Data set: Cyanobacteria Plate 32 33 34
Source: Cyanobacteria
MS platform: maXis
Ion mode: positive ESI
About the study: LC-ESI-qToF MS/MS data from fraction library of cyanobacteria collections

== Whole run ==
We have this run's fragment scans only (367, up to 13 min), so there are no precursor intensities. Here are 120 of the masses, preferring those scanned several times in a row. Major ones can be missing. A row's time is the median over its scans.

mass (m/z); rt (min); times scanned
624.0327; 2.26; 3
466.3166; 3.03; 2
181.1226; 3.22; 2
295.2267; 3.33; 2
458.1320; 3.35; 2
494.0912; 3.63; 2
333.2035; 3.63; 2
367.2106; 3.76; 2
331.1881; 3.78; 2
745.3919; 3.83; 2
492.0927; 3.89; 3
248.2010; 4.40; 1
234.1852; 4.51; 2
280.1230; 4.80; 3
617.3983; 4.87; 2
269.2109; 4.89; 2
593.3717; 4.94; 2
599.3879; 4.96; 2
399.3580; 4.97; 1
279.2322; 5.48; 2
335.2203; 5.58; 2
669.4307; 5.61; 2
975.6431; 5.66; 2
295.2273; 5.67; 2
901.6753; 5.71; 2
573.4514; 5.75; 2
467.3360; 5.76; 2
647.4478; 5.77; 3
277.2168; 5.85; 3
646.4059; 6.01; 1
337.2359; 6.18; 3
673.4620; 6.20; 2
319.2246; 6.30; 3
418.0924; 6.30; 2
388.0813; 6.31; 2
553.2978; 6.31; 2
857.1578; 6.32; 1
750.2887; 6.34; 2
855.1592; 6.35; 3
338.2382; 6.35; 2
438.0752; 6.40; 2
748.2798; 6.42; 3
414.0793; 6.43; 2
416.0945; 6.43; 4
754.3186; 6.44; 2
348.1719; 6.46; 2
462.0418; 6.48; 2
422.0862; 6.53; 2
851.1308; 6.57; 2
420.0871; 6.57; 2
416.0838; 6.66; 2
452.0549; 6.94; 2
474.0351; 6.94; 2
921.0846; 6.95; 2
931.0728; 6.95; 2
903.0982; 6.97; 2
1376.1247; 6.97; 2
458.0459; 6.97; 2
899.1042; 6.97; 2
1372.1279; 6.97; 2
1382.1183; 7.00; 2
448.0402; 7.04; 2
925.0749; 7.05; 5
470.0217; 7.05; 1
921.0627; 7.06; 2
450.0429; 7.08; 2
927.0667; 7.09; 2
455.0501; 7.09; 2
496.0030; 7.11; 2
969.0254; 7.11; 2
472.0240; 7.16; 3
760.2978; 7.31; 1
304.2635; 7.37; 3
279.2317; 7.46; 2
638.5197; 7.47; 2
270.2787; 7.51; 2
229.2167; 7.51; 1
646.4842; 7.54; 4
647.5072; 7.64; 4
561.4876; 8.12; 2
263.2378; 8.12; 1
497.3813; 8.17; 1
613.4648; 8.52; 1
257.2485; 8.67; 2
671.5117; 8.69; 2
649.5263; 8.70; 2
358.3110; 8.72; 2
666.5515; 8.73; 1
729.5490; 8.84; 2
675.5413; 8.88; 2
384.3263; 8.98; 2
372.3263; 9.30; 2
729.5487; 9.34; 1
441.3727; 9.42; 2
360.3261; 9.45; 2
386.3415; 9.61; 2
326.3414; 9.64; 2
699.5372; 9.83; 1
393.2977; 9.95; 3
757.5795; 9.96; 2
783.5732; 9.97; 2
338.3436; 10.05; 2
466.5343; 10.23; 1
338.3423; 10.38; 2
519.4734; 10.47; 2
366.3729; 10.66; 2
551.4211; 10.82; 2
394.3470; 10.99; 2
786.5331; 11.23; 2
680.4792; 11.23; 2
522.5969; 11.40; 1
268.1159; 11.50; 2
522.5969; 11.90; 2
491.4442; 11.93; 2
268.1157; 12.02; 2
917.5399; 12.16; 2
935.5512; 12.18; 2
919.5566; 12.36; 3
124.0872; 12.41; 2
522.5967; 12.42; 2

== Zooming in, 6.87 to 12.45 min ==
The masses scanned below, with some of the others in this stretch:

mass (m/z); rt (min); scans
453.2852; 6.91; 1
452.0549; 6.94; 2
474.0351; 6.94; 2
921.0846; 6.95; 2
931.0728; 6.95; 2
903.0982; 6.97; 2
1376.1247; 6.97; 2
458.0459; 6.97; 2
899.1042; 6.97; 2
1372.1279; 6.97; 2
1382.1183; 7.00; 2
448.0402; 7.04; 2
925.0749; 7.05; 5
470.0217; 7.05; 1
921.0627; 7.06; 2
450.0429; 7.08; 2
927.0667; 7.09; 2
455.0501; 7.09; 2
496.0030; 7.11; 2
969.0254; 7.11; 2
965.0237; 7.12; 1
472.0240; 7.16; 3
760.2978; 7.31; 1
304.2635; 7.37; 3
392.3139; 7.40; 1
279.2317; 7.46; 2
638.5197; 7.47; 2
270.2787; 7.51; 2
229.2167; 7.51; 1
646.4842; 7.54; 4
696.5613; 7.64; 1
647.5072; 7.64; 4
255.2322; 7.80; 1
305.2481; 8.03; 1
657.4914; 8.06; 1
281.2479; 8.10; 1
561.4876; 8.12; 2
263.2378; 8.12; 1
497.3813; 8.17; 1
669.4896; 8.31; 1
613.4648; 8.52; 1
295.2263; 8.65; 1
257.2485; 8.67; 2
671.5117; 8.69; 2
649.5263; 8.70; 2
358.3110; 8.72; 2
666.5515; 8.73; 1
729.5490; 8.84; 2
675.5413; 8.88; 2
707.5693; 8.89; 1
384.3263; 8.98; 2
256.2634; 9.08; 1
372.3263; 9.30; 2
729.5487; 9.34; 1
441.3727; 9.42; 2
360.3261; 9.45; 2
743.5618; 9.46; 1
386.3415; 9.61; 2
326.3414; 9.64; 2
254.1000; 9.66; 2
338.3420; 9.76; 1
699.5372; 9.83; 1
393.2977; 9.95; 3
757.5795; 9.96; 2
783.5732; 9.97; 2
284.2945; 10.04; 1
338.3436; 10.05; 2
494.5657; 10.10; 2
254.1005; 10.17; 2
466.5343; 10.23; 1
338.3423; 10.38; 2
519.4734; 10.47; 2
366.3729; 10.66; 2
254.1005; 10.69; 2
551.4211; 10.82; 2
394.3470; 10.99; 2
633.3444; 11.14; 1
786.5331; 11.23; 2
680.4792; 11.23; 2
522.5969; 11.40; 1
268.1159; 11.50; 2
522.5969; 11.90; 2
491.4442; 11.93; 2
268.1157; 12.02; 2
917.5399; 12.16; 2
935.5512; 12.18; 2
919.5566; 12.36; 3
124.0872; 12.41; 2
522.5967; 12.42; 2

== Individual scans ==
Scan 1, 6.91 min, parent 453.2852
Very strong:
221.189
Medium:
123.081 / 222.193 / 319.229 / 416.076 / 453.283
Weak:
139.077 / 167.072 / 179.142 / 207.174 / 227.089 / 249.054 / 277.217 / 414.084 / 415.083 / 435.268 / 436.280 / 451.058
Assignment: Tentative composition C25H41O7+.
Peak assignments:
  123.081 C8H11O+
  179.142 C12H19O+
  207.174 C14H23O+
  221.189 C15H25O+
  277.217 C18H29O2+ (C7H12O5 lost)
  319.229 C20H31O3+ (C5H10O4 lost)
  453.283 C25H41O7+ (precursor)

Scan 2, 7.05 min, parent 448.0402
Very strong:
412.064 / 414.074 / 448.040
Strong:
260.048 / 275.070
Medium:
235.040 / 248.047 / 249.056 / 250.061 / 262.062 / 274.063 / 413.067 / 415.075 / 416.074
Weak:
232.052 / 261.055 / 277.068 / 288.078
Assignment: Likely metal adduct ion.

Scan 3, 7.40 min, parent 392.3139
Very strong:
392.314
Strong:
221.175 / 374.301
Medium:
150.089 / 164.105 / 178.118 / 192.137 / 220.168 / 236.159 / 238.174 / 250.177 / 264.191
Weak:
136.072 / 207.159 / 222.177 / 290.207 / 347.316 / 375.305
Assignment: Tentative composition C24H42NO3+. This scan alone may not settle the call. Some main peaks are unassigned, so the spectrum may be mixed.

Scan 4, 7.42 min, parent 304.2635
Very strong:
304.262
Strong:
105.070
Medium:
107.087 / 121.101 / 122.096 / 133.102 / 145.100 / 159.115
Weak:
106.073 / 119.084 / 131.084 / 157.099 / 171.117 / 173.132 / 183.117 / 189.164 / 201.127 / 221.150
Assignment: Composition C20H34NO+; not identified further.

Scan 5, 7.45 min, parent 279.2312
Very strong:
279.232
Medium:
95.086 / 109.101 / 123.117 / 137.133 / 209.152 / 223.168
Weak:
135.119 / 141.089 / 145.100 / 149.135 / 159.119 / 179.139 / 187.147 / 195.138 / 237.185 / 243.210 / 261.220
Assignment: Composition C18H31O2+; not identified further.
Peak assignments:
  95.086 C7H11+ (C11H20O2 lost)
  109.101 C8H13+ (C10H18O2 lost)
  123.117 C9H15+ (C9H16O2 lost)
  137.133 C10H17+ (C8H14O2 lost)
  195.138 C12H19O2+ (C6H12 lost)
  209.152 C13H21O2+ (C5H10 lost)
  223.168 C14H23O2+ (C4H8 lost)
  237.185 C15H25O2+ (C3H6 lost)
  243.210 C18H27+ (2 H2O lost)
  261.220 C18H29O+ (H2O lost)
  279.232 C18H31O2+ (precursor)

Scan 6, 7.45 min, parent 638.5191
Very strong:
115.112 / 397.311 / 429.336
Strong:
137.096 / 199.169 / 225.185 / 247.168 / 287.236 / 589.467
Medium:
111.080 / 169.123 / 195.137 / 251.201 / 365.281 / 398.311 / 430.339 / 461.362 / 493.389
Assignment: By mass alone: 169.123 C10H17O2+. Formula: undetermined. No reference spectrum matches.

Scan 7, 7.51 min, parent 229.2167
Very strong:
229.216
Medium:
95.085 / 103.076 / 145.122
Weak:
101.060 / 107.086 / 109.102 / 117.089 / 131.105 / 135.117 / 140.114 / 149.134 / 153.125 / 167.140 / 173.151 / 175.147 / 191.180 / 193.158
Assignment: Composition C14H29O2+; not identified further. This scan alone may not settle the call.

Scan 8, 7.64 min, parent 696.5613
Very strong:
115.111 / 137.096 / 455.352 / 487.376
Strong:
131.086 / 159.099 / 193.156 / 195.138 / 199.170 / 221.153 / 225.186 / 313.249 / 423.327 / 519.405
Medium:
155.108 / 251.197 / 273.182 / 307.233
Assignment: By mass alone: 131.086 C10H11+. Formula: undetermined. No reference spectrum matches.

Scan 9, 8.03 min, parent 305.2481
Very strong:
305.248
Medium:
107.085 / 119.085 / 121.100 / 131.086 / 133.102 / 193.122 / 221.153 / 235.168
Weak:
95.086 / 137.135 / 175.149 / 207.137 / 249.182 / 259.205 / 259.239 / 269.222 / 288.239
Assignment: Ion C20H33O2+, likely [M+H]+ of C20H32O2; structure open.
Peak assignments:
  95.086 C7H11+
  107.085 C8H11+ (C12H22O2 lost)
  119.085 C9H11+ (C11H22O2 lost)
  131.086 C10H11+ (C10H22O2 lost)
  133.102 C10H13+ (C10H20O2 lost)
  175.149 C13H19+ (C7H14O2 lost)
  193.122 C12H17O2+ (C8H16 lost)
  207.137 C13H19O2+ (C7H14 lost)
  221.153 C14H21O2+ (C6H12 lost)
  235.168 C15H23O2+ (C5H10 lost)
  259.205 C18H27O+ (C2H6O lost)
  305.248 C20H33O2+ (precursor)

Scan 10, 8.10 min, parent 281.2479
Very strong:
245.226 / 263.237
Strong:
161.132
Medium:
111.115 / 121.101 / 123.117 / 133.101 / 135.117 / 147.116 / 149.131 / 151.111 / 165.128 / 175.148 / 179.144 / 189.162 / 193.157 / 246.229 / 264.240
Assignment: A weak lead: FA 18:2, C18H32O2, [M+H]+.
Peak assignments:
  121.101 C9H13+ (C9H20O2 lost)
  123.117 C9H15+ (C9H18O2 lost)
  133.101 C10H13+
  135.117 C10H15+ (C8H18O2 lost)
  147.116 C11H15+
  149.131 C11H17+ (C7H16O2 lost)
  151.111 C10H15O+ (C8H18O lost)
  165.128 C11H17O+ (C7H16O lost)
  179.144 C12H19O+ (C6H14O lost)
  245.226 C18H29+ (2 H2O lost)
  263.237 C18H31O+ (H2O lost)

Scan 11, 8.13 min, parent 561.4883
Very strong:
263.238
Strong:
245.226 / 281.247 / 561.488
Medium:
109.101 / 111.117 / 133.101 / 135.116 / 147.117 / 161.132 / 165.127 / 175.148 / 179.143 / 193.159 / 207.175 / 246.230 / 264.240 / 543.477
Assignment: Comes out with scan 10, and together they fit one molecule, C18H32O2, as [M+H]+ there and [2M+H]+ here. The ion is then C36H65O4+.
Peak assignments:
  109.101 C8H13+
  111.117 C8H15+
  133.101 C10H13+
  135.116 C10H15+
  147.117 C11H15+
  161.132 C12H17+
  165.127 C11H17O+
  175.148 C13H19+
  179.143 C12H19O+
  193.159 C13H21O+
  207.175 C14H23O+
  245.226 C18H29+
  263.238 C18H31O+
  281.247 C18H33O2+
  543.477 C36H63O3+ (H2O lost)
  561.488 C36H65O4+ (precursor)

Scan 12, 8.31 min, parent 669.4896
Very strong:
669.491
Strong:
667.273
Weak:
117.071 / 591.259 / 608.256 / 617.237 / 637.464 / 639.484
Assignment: Mass differences fit CH4O to 637.464. By mass alone: 117.071 C9H9+. Formula: undetermined. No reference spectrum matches.

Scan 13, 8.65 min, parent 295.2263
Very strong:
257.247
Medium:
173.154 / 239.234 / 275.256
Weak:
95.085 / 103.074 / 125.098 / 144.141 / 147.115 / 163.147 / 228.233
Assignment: By mass alone: 173.154 C10H21O2+, 95.085 C7H11+. Formula: undetermined. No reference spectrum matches.

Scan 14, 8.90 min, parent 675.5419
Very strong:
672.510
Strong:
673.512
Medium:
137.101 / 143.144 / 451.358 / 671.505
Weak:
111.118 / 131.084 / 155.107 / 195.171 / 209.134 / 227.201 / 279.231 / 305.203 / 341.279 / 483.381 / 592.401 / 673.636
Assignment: By mass alone: 155.107 C9H15O2+, 143.144 C9H19O+, 111.118 C8H15+. Formula: undetermined. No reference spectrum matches.

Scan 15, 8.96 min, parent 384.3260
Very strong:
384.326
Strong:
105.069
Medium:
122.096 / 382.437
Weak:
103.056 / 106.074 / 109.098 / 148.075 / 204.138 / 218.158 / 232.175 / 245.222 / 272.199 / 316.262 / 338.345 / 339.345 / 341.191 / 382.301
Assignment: Candidate ion formulas, none certain: C26H42NO+ 0.65. If right, neutral C26H41NO, [M+H]+. If C26H42NO+: fragments: 316.262 C21H34NO+, 204.138 C13H18NO+, 148.075 C9H10NO+, 122.096 C8H12N+, 105.069 C8H9+. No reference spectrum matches.

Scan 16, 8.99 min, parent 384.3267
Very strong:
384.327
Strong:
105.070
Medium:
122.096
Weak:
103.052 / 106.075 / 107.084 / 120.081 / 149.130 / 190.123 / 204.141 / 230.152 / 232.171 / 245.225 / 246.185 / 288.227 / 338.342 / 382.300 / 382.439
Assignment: Ion C26H42NO+, likely [M+H]+ of C26H41NO; structure open. Class: Fatty Acyls.
Peak assignments:
  105.070 C8H9+
  120.081 C8H10N+
  122.096 C8H12N+
  190.123 C12H16NO+ (C14H26 lost)
  232.171 C15H22NO+ (C11H20 lost)
  245.225 C18H29+ (C8H13NO lost)
  246.185 C16H24NO+ (C10H18 lost)
  384.327 C26H42NO+ (precursor)

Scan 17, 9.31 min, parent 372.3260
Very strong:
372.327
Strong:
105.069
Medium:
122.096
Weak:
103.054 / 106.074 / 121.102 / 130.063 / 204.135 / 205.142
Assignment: Ion C25H42NO+, likely [M+H]+ of C25H41NO; structure open. Class: Benzene and substituted derivatives.
Peak assignments:
  103.054 C8H7+
  105.069 C8H9+
  122.096 C8H12N+
  372.327 C25H42NO+ (precursor)

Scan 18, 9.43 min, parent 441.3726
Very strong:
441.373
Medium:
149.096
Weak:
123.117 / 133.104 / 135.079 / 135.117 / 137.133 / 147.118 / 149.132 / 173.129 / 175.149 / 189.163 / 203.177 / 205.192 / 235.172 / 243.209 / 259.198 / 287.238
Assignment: Composition C30H49O2+; not identified further.
Peak assignments:
  123.117 C9H15+
  135.117 C10H15+
  137.133 C10H17+
  147.118 C11H15+
  149.096 C10H13O+
  149.132 C11H17+
  175.149 C13H19+
  189.163 C14H21+
  243.209 C18H27+ (C12H22O2 lost)
  287.238 C20H31O+ (C10H18O lost)
  441.373 C30H49O2+ (precursor)

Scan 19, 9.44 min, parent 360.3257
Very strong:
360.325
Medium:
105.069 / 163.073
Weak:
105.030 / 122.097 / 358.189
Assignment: Composition C24H42NO+; not identified further. This scan alone may not settle the call.

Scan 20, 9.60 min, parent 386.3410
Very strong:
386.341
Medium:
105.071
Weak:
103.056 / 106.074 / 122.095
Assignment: A weak lead: FA 18:1 amide of phenethylamine, C26H43NO, [M+H]+.
Peak assignments:
  105.071 C8H9+
  122.095 C8H12N+
  386.341 C26H44NO+ (precursor)

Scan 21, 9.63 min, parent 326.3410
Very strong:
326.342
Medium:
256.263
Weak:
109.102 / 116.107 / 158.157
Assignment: Likely amylamine-C16:0, CCCCCCCCCCCCCCCC(=O)NCCCCC or a close isomer (C21H43NO, [M+H]+).
Peak assignments:
  109.102 C8H13+
  116.107 C6H14NO+
  256.263 C16H34NO+ (C5H10 lost)
  326.342 C21H44NO+ (precursor)

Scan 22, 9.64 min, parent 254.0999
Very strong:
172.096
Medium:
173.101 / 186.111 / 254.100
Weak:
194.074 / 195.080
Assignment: Ion C10H17NNaO5+, likely [M+Na]+ of C10H17NO5; structure open. Class: Carboxylic acids and derivatives.
Peak assignments:
  172.096 C8H14NO3+ (C2H3NaO2 lost)
  254.100 C10H17NNaO5+ (precursor)
Structure candidates for C10H17NO5 [M+Na]+, most likely first:
  2-[acetyl(2-acetyloxyethyl)amino]ethyl acetate, CC(=O)OCCN(CCOC(C)=O)C(C)=O (42%)
  (2-acetamido-3-acetyloxybutyl) acetate, CC(=O)NC(COC(C)=O)C(C)OC(C)=O (4%)
  CC(=O)OCC(COC(C)=O)N(C)C(C)=O (in silico) (3%)
  other (51%)

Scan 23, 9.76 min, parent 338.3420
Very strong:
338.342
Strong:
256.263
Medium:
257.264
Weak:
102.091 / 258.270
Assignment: Likely N-cyclohexylhexadecanamide, CCCCCCCCCCCCCCCC(=O)NC1CCCCC1 or a close isomer (C22H43NO, [M+H]+). Class: Fatty Acyls.
Peak assignments:
  102.091 C5H12NO+
  256.263 C16H34NO+ (C6H10 lost)
  338.342 C22H44NO+ (precursor)

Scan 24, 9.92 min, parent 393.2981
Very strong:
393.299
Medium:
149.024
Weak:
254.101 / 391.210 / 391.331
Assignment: Tentative composition C22H42NaO4+. This scan alone may not settle the call.

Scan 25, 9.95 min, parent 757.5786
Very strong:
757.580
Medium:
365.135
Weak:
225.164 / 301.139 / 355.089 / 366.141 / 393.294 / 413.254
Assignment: Candidate ion formulas, none certain: C43H82O8P+ 0.16. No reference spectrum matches.

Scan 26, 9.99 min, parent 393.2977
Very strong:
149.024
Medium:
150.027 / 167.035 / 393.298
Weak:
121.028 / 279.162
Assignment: Ion C22H42NaO4+, likely [M+Na]+ of C22H42O4; structure open.

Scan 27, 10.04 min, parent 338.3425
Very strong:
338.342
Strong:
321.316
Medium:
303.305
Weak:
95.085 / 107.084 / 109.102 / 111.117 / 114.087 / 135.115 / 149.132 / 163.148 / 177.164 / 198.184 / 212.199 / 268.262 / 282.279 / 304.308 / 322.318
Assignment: Ion C22H44NO+, likely [M+H]+ of C22H43NO; structure open. Class: Fatty Acyls.
Peak assignments:
  95.085 C7H11+
  107.084 C8H11+
  109.102 C8H13+
  111.117 C8H15+
  149.132 C11H17+
  163.148 C12H19+
  177.164 C13H21+
  198.184 C12H24NO+ (C10H20 lost)
  268.262 C17H34NO+ (C5H10 lost)
  282.279 C18H36NO+ (C4H8 lost)
  303.305 C22H39+ (H2O + NH3 lost)
  321.316 C22H41O+ (NH3 lost)
  338.342 C22H44NO+ (precursor)

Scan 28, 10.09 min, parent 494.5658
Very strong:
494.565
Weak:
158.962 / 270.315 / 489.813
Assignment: Composition C34H72N+; not identified further.

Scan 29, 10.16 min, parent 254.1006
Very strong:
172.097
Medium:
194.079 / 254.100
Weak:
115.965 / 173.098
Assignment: Ion C10H17NNaO5+, likely [M+Na]+ of C10H17NO5; structure open. Class: Carboxylic acids and derivatives.
Peak assignments:
  172.097 C8H14NO3+ (C2H3NaO2 lost)
  194.079 C8H13NNaO3+ (C2H4O2 lost)
  254.100 C10H17NNaO5+ (precursor)
Structure candidates for C10H17NO5 [M+Na]+, most likely first:
  2-[acetyl(2-acetyloxyethyl)amino]ethyl acetate, CC(=O)OCCN(CCOC(C)=O)C(C)=O (42%)
  (2-acetamido-3-acetyloxybutyl) acetate, CC(=O)NC(COC(C)=O)C(C)OC(C)=O (4%)
  CC(=O)OCC(COC(C)=O)N(C)C(C)=O (in silico) (3%)
  other (51%)

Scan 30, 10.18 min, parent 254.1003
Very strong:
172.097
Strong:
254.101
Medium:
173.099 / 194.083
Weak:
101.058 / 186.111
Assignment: Ion C10H17NNaO5+, likely [M+Na]+ of C10H17NO5; structure open. Class: Carboxylic acids and derivatives.
Peak assignments:
  172.097 C8H14NO3+ (C2H3NaO2 lost)
  186.111 C9H16NO3+ (CHNaO2 lost)
  254.101 C10H17NNaO5+ (precursor)
Structure candidates for C10H17NO5 [M+Na]+, most likely first:
  2-[acetyl(2-acetyloxyethyl)amino]ethyl acetate, CC(=O)OCCN(CCOC(C)=O)C(C)=O (42%)
  (2-acetamido-3-acetyloxybutyl) acetate, CC(=O)NC(COC(C)=O)C(C)OC(C)=O (4%)
  CC(=O)OCC(COC(C)=O)N(C)C(C)=O (in silico) (3%)
  other (51%)

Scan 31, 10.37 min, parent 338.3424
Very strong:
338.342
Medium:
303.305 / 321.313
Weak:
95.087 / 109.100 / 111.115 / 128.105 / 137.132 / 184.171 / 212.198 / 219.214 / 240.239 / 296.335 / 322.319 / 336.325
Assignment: Composition C22H44NO+; not identified further. This scan alone may not settle the call.

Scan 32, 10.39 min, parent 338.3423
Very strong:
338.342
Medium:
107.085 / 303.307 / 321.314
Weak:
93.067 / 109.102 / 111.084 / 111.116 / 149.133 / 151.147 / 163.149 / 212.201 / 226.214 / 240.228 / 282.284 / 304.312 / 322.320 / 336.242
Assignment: A weak lead: FA 22:1 amide, C22H43NO, [M+H]+. This scan alone may not settle the call.
Peak assignments:
  107.085 C8H11+
  111.116 C8H15+
  149.133 C11H17+
  151.147 C11H19+ (C11H25NO lost)
  163.149 C12H19+
  212.201 C13H26NO+ (C9H18 lost)
  321.314 C22H41O+ (NH3 lost)
  338.342 C22H44NO+ (precursor)

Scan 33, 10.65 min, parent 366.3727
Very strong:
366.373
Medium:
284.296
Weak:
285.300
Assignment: Tentatively N-cyclohexyloctadecanamide, CCCCCCCCCCCCCCCCCC(=O)NC1CCCCC1 or a related isomer (C24H47NO, [M+H]+).
Peak assignments:
  284.296 C18H38NO+ (C6H10 lost)
  366.373 C24H48NO+ (precursor)

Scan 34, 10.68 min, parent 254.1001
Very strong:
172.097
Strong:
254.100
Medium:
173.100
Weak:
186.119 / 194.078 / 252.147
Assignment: Ion C10H17NNaO5+, likely [M+Na]+ of C10H17NO5; structure open. Class: Carboxylic acids and derivatives.
Peak assignments:
  172.097 C8H14NO3+ (C2H3NaO2 lost)
  194.078 C8H13NNaO3+ (C2H4O2 lost)
  254.100 C10H17NNaO5+ (precursor)
Structure candidates for C10H17NO5 [M+Na]+, most likely first:
  2-[acetyl(2-acetyloxyethyl)amino]ethyl acetate, CC(=O)OCCN(CCOC(C)=O)C(C)=O (42%)
  (2-acetamido-3-acetyloxybutyl) acetate, CC(=O)NC(COC(C)=O)C(C)OC(C)=O (4%)
  CC(=O)OCC(COC(C)=O)N(C)C(C)=O (in silico) (3%)
  other (51%)

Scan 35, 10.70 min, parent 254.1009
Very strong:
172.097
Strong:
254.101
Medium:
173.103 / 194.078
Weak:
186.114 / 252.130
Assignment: Ion C10H17NNaO5+, likely [M+Na]+ of C10H17NO5; structure open. Class: Carboxylic acids and derivatives.
Peak assignments:
  172.097 C8H14NO3+ (C2H3NaO2 lost)
  186.114 C9H16NO3+ (CHNaO2 lost)
  194.078 C8H13NNaO3+ (C2H4O2 lost)
  254.101 C10H17NNaO5+ (precursor)
Structure candidates for C10H17NO5 [M+Na]+, most likely first:
  2-[acetyl(2-acetyloxyethyl)amino]ethyl acetate, CC(=O)OCCN(CCOC(C)=O)C(C)=O (42%)
  (2-acetamido-3-acetyloxybutyl) acetate, CC(=O)NC(COC(C)=O)C(C)OC(C)=O (4%)
  CC(=O)OCC(COC(C)=O)N(C)C(C)=O (in silico) (3%)
  other (51%)

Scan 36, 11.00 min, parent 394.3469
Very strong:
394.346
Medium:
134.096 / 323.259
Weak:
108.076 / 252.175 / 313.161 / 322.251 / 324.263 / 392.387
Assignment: [M+H]+ of C28H43N; best candidate, uncertain: DODPA, CC(C)(C)CC(C)(C)c1ccc(Nc2ccc(C(C)(C)CC(C)(C)C)cc2)cc1. Class: Benzene and substituted derivatives.
Peak assignments:
  134.096 C9H12N+
  252.175 C18H22N+ (C10H22 lost)
  322.251 C23H32N+ (C5H12 lost)
  323.259 C23H33N+•
  394.346 C28H44N+ (precursor)
Structure candidates for C28H43N [M+H]+, most likely first:
  DODPA, CC(C)(C)CC(C)(C)c1ccc(Nc2ccc(C(C)(C)CC(C)(C)C)cc2)cc1 (69%)
  CCCCCC(C)(C)c1ccc(Nc2ccc(C(C)(C)CCCCC)cc2)cc1 (12%)
  CCC(C)(C)C(C)(C)c1ccc(Nc2ccc(C(C)(C)C(C)(C)CC)cc2)cc1 (4%)
  other (15%)

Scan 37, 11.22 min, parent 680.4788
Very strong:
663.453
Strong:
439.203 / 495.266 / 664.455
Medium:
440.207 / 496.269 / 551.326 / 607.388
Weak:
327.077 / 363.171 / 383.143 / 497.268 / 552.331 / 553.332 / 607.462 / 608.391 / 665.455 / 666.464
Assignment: [M+NH4]+ of C42H63O4P, probably Tris(2,4-di-tert-butylphenyl)phosphate, CC(C)(C)c1ccc(OP(=O)(Oc2ccc(C(C)(C)C)cc2C(C)(C)C)Oc2ccc(C(C)(C)C)cc2C(C)(C)C)c(C(C)(C)C)c1. Class: Organic phosphoric acids and derivatives.
Peak assignments:
  439.203 C26H32O4P+
  495.266 C30H40O4P+ (C12H27N lost)
  551.326 C34H48O4P+ (C8H19N lost)
  607.388 C38H56O4P+ (C4H11N lost)
  663.453 C42H64O4P+ (NH3 lost)
Structure candidates for C42H63O4P [M+NH4]+, most likely first:
  Tris(2,4-di-tert-butylphenyl)phosphate, CC(C)(C)c1ccc(OP(=O)(Oc2ccc(C(C)(C)C)cc2C(C)(C)C)Oc2ccc(C(C)(C)C)cc2C(C)(C)C)c(C(C)(C)C)c1 (83%)
  other (17%)

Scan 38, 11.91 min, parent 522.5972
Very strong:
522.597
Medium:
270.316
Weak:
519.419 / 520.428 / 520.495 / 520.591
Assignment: Composition C36H76N+; not identified further.

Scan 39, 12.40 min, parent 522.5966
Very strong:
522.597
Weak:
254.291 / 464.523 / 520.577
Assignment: Composition C36H76N+; not identified further. This scan alone may not settle the call.

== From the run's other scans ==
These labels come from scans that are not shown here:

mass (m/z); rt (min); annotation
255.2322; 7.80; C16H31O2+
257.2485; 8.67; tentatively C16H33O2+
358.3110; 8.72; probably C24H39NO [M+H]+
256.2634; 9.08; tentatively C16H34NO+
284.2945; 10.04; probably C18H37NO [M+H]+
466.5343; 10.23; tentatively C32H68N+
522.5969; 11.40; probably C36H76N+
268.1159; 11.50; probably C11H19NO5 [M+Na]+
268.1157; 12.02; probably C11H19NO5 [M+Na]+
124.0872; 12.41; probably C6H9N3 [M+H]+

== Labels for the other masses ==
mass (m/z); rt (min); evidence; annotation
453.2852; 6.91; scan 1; tentatively C25H41O7+
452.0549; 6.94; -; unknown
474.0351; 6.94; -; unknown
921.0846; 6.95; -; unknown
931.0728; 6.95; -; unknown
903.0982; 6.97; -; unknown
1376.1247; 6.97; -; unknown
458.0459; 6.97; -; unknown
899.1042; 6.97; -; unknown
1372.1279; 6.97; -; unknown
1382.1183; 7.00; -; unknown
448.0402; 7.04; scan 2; probably a metal adduct ion
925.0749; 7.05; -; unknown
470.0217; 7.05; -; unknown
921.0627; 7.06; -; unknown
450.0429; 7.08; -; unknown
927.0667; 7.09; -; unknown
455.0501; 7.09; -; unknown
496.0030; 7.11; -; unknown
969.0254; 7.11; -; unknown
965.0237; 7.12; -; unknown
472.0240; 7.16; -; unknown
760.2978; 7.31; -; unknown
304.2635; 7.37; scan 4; probably C20H34NO+
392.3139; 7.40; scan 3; tentatively C24H42NO3+ (the spectrum may be mixed)
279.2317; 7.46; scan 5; C18H31O2+
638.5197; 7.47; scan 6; unknown
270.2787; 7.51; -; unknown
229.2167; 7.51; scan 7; probably C14H29O2+
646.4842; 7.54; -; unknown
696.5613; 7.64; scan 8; unknown
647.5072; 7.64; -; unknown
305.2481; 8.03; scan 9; probably C20H32O2 [M+H]+
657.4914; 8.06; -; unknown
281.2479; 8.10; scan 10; tentatively FA 18:2, C18H32O2 [M+H]+
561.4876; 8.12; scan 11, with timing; probably [2M+H]+ of the molecule that gives 281.2479 (tentatively FA 18:2)
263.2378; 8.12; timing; probably [M+H-H2O]+ of the molecule that gives 281.2479 (tentatively FA 18:2)
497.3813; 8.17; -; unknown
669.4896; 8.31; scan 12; unknown
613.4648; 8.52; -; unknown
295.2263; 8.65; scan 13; unknown
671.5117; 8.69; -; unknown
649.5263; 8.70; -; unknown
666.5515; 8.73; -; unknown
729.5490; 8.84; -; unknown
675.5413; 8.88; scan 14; unknown
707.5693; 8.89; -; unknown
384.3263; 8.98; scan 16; probably C26H41NO [M+H]+
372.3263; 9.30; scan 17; probably C25H41NO [M+H]+
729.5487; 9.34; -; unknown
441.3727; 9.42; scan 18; C30H49O2+
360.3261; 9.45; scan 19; probably C24H42NO+
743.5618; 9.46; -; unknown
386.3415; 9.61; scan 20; tentatively FA 18:1 amide of phenethylamine, C26H43NO [M+H]+
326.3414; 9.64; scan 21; likely amylamine-C16:0 or an isomer, C21H43NO [M+H]+, usually a lab contaminant
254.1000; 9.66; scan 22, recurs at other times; probably C10H17NO5 [M+Na]+ (perhaps background, or a peak's tail)
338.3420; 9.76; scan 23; likely N-cyclohexylhexadecanamide or an isomer, C22H43NO [M+H]+, usually a lab contaminant
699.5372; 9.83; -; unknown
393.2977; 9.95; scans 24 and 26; probably C22H42O4 [M+Na]+
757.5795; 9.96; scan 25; unknown
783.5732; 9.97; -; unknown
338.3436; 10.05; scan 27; probably C22H43NO [M+H]+
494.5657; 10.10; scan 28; probably C34H72N+
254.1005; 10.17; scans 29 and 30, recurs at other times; probably C10H17NO5 [M+Na]+ (perhaps background, or a peak's tail)
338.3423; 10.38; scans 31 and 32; tentatively FA 22:1 amide, C22H43NO [M+H]+, usually a lab contaminant
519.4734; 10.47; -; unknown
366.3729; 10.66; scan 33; tentatively N-cyclohexyloctadecanamide or an isomer, C24H47NO [M+H]+, usually a lab contaminant
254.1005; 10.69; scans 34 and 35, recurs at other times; probably C10H17NO5 [M+Na]+ (perhaps background, or a peak's tail)
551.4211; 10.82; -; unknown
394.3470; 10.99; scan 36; tentatively DODPA, C28H43N [M+H]+, usually a lab contaminant
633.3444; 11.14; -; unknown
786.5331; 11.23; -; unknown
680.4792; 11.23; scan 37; likely Tris(2,4-di-tert-butylphenyl)phosphate, C42H63O4P [M+NH4]+, usually a lab contaminant
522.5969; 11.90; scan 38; probably C36H76N+
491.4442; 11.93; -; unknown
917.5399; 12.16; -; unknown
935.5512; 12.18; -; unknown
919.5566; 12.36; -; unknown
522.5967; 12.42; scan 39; probably C36H76N+

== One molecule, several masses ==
- At 8.10 min, 3 masses probably come from one molecule, tentatively FA 18:2 (C18H32O2): 281.2479 [M+H]+, 263.2378 [M+H-H2O]+ and 561.4876 [2M+H]+.